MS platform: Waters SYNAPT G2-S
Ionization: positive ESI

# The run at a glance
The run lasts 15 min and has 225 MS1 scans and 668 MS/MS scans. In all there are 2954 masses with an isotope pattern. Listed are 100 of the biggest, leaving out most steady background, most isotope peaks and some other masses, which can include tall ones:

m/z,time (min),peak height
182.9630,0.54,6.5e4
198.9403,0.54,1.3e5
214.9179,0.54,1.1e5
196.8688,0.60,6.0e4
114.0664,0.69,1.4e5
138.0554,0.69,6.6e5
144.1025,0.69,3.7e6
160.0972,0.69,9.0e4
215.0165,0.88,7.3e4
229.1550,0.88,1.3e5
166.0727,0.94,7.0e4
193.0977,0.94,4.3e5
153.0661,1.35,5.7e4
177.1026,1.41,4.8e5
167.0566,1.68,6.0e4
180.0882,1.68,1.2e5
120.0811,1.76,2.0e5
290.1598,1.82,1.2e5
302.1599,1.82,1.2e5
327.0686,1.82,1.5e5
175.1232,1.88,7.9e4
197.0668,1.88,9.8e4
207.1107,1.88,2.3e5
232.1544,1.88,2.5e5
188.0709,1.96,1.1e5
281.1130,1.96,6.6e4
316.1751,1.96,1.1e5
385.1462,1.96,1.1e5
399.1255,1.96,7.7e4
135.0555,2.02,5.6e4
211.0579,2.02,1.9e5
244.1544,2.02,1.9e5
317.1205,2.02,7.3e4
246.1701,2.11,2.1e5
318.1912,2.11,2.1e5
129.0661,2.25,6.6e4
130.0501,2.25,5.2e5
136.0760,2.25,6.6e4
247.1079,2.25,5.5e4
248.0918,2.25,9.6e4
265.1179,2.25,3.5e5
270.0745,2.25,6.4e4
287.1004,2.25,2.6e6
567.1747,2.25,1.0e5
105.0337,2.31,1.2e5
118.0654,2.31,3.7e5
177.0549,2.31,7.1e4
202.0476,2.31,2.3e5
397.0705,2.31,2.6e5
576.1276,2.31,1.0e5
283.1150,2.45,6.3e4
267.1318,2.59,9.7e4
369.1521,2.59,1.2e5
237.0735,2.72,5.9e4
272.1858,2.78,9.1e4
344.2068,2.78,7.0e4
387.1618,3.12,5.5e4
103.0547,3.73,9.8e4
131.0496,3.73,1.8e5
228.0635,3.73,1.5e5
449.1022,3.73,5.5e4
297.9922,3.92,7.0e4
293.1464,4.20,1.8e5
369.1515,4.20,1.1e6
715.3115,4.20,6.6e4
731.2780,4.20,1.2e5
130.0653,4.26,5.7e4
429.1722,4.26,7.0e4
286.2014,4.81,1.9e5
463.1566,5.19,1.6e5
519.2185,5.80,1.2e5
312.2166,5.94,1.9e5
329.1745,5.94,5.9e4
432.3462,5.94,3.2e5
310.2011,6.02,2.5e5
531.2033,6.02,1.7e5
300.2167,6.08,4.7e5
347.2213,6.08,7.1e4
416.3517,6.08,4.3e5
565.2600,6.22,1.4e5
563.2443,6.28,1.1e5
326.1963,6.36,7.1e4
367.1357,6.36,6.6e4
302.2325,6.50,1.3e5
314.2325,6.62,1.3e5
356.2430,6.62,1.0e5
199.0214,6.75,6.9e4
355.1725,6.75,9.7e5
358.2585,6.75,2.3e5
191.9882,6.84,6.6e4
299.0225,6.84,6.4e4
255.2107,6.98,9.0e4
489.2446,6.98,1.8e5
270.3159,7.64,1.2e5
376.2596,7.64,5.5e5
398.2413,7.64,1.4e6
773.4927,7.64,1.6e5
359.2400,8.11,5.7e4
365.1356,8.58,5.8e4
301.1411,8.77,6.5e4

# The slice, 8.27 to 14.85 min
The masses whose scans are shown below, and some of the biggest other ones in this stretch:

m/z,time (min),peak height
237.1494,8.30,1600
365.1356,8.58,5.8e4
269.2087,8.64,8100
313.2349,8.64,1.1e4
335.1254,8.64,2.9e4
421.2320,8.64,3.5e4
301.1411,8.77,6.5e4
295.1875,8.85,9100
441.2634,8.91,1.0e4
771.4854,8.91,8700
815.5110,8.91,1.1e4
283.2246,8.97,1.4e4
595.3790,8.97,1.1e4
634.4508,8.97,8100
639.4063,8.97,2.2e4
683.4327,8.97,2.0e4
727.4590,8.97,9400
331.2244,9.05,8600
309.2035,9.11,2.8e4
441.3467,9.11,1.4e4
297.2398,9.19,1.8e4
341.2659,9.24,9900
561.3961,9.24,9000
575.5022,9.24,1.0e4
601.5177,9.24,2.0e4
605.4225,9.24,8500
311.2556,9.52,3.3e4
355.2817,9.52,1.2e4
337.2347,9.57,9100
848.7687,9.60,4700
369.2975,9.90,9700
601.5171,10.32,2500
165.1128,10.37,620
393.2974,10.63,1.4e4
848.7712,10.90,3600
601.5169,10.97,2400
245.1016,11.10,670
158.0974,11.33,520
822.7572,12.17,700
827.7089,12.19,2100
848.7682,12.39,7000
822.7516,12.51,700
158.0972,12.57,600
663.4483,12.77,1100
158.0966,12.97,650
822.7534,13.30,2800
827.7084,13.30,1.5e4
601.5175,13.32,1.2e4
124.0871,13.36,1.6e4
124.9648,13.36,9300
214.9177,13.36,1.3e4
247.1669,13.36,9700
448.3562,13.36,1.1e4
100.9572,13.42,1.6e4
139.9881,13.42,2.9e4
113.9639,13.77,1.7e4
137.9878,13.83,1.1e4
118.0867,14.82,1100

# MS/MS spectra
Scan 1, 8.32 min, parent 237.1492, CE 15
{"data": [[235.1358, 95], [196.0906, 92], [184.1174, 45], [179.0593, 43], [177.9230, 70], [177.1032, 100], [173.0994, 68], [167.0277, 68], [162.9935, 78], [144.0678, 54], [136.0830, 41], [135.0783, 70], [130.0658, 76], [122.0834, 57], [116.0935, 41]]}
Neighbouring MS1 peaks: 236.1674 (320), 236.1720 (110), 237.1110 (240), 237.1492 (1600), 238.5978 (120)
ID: Ion formula probably C14H21O3+. A better scan would help confirm this. Much of the strong signal is not assigned to this ion.

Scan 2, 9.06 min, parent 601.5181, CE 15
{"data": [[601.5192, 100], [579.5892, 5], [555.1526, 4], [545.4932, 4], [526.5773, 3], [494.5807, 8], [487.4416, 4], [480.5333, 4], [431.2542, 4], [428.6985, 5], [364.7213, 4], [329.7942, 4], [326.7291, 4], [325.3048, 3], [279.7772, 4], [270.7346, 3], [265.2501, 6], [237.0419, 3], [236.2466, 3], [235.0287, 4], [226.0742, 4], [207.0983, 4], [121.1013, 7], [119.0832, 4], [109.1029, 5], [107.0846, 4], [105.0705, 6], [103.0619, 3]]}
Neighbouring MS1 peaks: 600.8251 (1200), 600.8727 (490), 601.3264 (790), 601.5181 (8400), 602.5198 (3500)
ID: Ion formula probably C39H69O4+.

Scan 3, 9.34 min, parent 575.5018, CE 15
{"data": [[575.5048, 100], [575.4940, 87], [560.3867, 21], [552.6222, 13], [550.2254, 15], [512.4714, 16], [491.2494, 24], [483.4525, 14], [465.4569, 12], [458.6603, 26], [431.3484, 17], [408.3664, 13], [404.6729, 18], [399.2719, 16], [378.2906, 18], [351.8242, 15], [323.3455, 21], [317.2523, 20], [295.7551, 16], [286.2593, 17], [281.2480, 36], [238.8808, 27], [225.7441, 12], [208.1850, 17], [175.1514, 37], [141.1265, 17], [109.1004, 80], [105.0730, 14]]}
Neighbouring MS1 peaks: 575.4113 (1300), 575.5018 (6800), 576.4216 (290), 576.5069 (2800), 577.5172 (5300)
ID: No annotation.

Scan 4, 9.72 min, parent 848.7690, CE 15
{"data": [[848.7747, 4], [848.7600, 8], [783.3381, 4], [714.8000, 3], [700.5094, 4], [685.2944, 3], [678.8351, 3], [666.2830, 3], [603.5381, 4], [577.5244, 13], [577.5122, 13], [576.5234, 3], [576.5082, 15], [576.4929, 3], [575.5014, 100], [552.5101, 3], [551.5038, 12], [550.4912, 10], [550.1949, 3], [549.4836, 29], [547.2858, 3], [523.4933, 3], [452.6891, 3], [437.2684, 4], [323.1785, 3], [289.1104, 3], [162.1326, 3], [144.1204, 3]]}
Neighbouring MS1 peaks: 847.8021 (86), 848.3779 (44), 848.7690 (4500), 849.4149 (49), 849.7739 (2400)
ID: Level 3: TG 50:2 | C53H98O6 | [M+NH4]+.
Assigned peaks: m/z 549.4836 C35H65O4+; m/z 551.5038 C35H67O4+; m/z 575.5014 C37H67O4+; m/z 577.5244 C37H69O4+; m/z 848.7747 precursor

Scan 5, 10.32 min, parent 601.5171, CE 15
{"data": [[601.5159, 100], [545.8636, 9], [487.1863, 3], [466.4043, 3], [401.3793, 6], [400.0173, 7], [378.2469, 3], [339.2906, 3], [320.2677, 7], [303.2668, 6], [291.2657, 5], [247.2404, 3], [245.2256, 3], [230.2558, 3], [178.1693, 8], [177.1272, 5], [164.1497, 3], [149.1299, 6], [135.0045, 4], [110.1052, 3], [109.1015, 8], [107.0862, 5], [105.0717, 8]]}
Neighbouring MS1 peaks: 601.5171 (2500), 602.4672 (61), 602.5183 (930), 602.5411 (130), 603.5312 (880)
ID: Ion formula probably C39H69O4+.

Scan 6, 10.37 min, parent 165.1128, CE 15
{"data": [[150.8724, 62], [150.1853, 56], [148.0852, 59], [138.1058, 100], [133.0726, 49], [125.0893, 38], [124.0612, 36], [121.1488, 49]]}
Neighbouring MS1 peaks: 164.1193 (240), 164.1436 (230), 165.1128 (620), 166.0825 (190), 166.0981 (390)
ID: Ion formula probably C8H13N4+. Much of the strong signal is not assigned to this ion.

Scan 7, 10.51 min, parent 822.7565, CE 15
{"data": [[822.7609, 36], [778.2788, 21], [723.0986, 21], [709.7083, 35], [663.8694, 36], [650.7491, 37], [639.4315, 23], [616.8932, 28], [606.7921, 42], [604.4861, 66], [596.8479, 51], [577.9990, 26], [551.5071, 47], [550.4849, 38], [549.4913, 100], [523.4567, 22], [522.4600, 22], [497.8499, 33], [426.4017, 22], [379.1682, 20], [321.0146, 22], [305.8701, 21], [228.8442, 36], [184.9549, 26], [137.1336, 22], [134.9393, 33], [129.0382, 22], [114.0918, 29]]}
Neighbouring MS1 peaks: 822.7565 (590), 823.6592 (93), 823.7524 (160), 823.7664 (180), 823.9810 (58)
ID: Ion formula probably C51H100NO6+. Much of the strong signal is not assigned to this ion.

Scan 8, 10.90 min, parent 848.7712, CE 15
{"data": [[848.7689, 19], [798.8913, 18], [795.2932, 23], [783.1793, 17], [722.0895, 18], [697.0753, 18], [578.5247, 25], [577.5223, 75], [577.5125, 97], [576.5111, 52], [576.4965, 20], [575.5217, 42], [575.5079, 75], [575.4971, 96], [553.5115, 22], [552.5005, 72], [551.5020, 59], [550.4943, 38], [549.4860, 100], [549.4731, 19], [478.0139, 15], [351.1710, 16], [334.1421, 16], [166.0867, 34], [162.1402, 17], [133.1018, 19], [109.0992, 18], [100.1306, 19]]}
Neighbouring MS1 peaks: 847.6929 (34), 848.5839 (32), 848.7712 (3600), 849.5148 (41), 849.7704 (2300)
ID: Composition C53H102NO6+; not identified further. Estimated probability 0.90.
Assigned peaks: m/z 133.1018 C10H13+; m/z 166.0867 C9H12NO2+; m/z 549.4860 C35H65O4+; m/z 551.5020 C35H67O4+; m/z 552.5005 C34H66NO4+; m/z 575.5079 C37H67O4+; m/z 575.5217 C34H71O6+; m/z 576.4965 C36H66NO4+; m/z 577.5223 C37H69O4+; m/z 848.7689 precursor

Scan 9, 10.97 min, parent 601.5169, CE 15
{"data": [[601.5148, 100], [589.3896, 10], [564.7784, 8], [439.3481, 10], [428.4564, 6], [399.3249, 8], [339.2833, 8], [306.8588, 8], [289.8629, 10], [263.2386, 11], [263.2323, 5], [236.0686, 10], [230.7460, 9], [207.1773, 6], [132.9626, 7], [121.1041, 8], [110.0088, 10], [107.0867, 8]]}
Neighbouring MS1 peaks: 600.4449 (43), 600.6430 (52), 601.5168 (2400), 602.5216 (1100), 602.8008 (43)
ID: Ion formula probably C39H69O4+.

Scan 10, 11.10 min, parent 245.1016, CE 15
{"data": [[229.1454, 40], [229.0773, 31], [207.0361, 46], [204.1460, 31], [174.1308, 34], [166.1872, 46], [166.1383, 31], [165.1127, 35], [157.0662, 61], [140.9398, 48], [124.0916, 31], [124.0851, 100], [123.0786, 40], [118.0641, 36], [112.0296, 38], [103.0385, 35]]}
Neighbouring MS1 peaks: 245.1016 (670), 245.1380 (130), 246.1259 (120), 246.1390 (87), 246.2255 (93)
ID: Ion formula probably C12H13N4O2+. Possibly formed in the source. Much of the strong signal is not assigned to this ion.

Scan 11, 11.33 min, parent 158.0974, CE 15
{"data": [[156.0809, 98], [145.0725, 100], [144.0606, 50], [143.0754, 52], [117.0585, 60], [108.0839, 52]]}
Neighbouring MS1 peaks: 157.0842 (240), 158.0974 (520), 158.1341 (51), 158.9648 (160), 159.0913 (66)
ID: Ion formula probably C11H12N+. A better scan would help confirm this.

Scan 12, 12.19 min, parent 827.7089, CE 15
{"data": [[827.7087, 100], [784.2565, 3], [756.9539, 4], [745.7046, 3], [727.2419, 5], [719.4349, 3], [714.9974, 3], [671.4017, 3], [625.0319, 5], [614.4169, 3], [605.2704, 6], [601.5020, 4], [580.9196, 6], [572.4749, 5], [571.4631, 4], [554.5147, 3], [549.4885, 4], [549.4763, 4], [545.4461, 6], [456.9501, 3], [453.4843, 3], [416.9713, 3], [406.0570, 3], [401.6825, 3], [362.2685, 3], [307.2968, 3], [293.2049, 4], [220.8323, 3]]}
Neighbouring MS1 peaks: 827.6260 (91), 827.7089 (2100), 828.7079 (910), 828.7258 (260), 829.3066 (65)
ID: Ion formula probably C53H95O6+. A better scan would help confirm this.

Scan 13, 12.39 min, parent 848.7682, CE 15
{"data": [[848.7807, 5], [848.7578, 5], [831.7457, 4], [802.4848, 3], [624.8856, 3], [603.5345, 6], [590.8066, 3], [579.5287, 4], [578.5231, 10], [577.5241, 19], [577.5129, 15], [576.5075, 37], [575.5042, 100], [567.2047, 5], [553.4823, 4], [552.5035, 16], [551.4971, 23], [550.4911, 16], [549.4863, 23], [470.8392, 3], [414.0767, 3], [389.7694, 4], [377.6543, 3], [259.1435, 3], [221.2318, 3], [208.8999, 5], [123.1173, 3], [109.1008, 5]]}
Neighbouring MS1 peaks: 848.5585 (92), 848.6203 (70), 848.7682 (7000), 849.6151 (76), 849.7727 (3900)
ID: Lipid: TG 50:2 (C53H98O6, [M+NH4]+). Only the total of carbons and double bonds is known.
Assigned peaks: m/z 109.1008 C8H13+; m/z 549.4863 C35H65O4+; m/z 552.5035 C34H66NO4+; m/z 575.5042 C37H67O4+; m/z 577.5241 C37H69O4+; m/z 603.5345 C39H71O4+; m/z 831.7457 C53H99O6+; m/z 848.7807 precursor

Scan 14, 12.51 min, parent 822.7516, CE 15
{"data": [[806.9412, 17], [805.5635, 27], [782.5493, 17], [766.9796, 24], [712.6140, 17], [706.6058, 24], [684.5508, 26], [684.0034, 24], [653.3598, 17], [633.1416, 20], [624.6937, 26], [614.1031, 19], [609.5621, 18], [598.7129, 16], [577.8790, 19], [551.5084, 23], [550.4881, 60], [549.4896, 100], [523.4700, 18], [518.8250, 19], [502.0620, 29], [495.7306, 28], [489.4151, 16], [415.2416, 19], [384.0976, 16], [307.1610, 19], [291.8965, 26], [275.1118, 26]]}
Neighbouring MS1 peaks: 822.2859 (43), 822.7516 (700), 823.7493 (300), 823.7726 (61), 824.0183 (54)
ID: Ion formula probably C51H100NO6+. Much of the strong signal is not assigned to this ion.

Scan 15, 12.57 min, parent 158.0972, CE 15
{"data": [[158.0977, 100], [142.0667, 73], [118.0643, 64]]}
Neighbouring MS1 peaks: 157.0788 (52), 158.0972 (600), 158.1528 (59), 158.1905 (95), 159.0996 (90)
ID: Composition C11H12N+; not identified further. A better scan would help confirm this.

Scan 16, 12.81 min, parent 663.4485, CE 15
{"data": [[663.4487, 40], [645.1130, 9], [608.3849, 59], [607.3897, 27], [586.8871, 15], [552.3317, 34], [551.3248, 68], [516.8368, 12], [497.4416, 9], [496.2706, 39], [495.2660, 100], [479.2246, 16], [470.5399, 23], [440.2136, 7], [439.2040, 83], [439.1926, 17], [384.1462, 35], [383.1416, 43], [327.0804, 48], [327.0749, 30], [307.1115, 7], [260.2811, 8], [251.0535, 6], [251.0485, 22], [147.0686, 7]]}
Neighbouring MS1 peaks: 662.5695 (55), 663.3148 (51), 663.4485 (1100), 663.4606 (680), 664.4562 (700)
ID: Tentative: Tris(2,4-di-tert-butylphenyl)phosphate (C42H63O4P, [M+H]+), CC(C)(C)c1ccc(OP(=O)(Oc2ccc(C(C)(C)C)cc2C(C)(C)C)Oc2ccc(C(C)(C)C)cc2C(C)(C)C)c(C(C)(C)C)c1, or a close isomer.
Assigned peaks: m/z 383.1416 C22H24O4P+; m/z 439.2040 C26H32O4P+; m/z 495.2660 C30H40O4P+; m/z 551.3248 C34H48O4P+; m/z 607.3897 C38H56O4P+; m/z 663.4487 precursor

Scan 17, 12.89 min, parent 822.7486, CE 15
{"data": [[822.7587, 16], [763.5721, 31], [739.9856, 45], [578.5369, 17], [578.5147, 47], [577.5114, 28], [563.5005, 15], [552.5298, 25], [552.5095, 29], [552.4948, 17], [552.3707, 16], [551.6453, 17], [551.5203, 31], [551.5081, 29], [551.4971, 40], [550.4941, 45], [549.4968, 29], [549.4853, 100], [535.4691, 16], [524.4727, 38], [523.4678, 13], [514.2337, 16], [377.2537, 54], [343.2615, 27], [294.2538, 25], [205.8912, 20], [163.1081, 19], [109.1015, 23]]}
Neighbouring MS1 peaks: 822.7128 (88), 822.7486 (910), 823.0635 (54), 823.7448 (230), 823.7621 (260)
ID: Ion formula probably C51H100NO6+.

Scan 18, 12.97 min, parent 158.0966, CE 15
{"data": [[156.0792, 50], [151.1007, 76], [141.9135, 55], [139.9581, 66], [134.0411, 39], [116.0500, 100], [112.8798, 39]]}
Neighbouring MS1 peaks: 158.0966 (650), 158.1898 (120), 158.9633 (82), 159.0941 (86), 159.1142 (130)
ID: Ion formula probably C11H12N+. A better scan would help confirm this. Much of the strong signal is not assigned to this ion.

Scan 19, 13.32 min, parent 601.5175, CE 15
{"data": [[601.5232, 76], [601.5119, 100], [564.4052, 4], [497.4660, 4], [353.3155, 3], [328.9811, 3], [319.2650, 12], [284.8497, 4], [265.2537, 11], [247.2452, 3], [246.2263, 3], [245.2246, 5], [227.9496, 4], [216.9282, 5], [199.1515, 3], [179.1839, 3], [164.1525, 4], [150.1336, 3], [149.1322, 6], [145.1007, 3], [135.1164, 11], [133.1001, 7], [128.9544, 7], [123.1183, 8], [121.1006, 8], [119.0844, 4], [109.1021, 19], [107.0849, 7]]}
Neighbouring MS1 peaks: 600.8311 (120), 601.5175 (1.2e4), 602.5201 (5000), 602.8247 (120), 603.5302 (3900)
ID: Ion formula probably C39H69O4+. Estimated probability 0.75.
Assigned peaks: m/z 107.0849 C8H11+; m/z 109.1021 C8H13+; m/z 119.0844 C9H11+; m/z 121.1006 C9H13+; m/z 123.1183 C9H15+; m/z 133.1001 C10H13+; m/z 135.1164 C10H15+; m/z 145.1007 C11H13+; m/z 149.1322 C11H17+; m/z 245.2246 C18H29+; m/z 265.2537 C18H33O+; m/z 319.2650 C21H35O2+; m/z 601.5232 precursor

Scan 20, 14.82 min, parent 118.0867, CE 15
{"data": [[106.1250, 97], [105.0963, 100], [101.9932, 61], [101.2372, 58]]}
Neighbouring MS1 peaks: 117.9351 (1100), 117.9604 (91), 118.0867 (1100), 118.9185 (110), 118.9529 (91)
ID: Ion formula probably C5H12NO2+. Much of the strong signal is not assigned to this ion. The spectrum may be mixed.

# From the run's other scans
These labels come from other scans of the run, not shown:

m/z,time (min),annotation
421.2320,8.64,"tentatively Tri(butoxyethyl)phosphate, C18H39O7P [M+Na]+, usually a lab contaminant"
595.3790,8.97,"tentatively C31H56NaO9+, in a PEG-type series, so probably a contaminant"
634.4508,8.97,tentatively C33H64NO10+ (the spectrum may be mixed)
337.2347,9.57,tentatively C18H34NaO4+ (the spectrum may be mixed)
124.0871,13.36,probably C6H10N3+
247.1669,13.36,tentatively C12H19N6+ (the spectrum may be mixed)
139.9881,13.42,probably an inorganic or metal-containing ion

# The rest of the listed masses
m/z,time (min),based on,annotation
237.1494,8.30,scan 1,tentatively C14H21O3+ (the spectrum may be mixed)
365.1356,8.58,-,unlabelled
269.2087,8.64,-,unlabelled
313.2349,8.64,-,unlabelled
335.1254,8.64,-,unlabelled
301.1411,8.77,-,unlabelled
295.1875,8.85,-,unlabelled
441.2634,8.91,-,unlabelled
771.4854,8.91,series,"likely a PEG-type polymer or detergent, in a series with steps of C2H4O"
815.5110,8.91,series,"likely a PEG-type polymer or detergent, in a series with steps of C2H4O"
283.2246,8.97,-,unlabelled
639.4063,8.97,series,"likely a PEG-type polymer or detergent, in a series with steps of C2H4O"
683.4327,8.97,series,"likely a PEG-type polymer or detergent, in a series with steps of C2H4O"
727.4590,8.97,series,"likely a PEG-type polymer or detergent, in a series with steps of C2H4O"
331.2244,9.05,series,"likely a PEG-type polymer or detergent, in a series with steps of C2H4O"
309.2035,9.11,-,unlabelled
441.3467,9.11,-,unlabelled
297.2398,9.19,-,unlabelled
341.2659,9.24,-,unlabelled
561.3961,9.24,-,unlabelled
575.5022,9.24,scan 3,unlabelled
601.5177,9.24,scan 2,tentatively C39H69O4+
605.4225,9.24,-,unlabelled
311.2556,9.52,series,"likely a PEG-type polymer or detergent, in a series with steps of C2H4O"
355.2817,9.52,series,"likely a PEG-type polymer or detergent, in a series with steps of C2H4O"
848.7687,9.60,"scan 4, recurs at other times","TG 50:2, C53H98O6 [M+NH4]+ (perhaps background, or a peak's tail)"
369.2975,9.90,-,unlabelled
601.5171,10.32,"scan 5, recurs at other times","tentatively C39H69O4+ (perhaps background, or a peak's tail)"
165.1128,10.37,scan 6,tentatively C8H13N4+ (the spectrum may be mixed)
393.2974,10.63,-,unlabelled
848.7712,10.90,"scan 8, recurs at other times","C53H102NO6+ (perhaps background, or a peak's tail)"
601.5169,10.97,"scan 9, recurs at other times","tentatively C39H69O4+ (perhaps background, or a peak's tail)"
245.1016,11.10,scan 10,tentatively C12H13N4O2+ (the spectrum may be mixed)
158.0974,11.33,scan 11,tentatively C11H12N+
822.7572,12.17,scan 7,tentatively C51H100NO6+ (the spectrum may be mixed)
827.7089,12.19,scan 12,tentatively C53H95O6+
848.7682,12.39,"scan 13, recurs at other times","TG 50:2, C53H98O6 [M+NH4]+ (perhaps background, or a peak's tail)"
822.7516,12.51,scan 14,tentatively C51H100NO6+ (the spectrum may be mixed)
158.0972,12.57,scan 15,probably C11H12N+
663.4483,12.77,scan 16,"tentatively Tris(2,4-di-tert-butylphenyl)phosphate or an isomer, C42H63O4P [M+H]+, usually a lab contaminant"
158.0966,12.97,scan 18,tentatively C11H12N+ (the spectrum may be mixed)
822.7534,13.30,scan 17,tentatively C51H100NO6+
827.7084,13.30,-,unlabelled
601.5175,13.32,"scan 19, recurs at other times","tentatively C39H69O4+ (perhaps background, or a peak's tail)"
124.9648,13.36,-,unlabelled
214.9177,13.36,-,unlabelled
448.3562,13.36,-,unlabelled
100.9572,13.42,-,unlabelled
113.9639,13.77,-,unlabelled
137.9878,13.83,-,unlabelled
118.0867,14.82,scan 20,tentatively C5H12NO2+ (the spectrum may be mixed)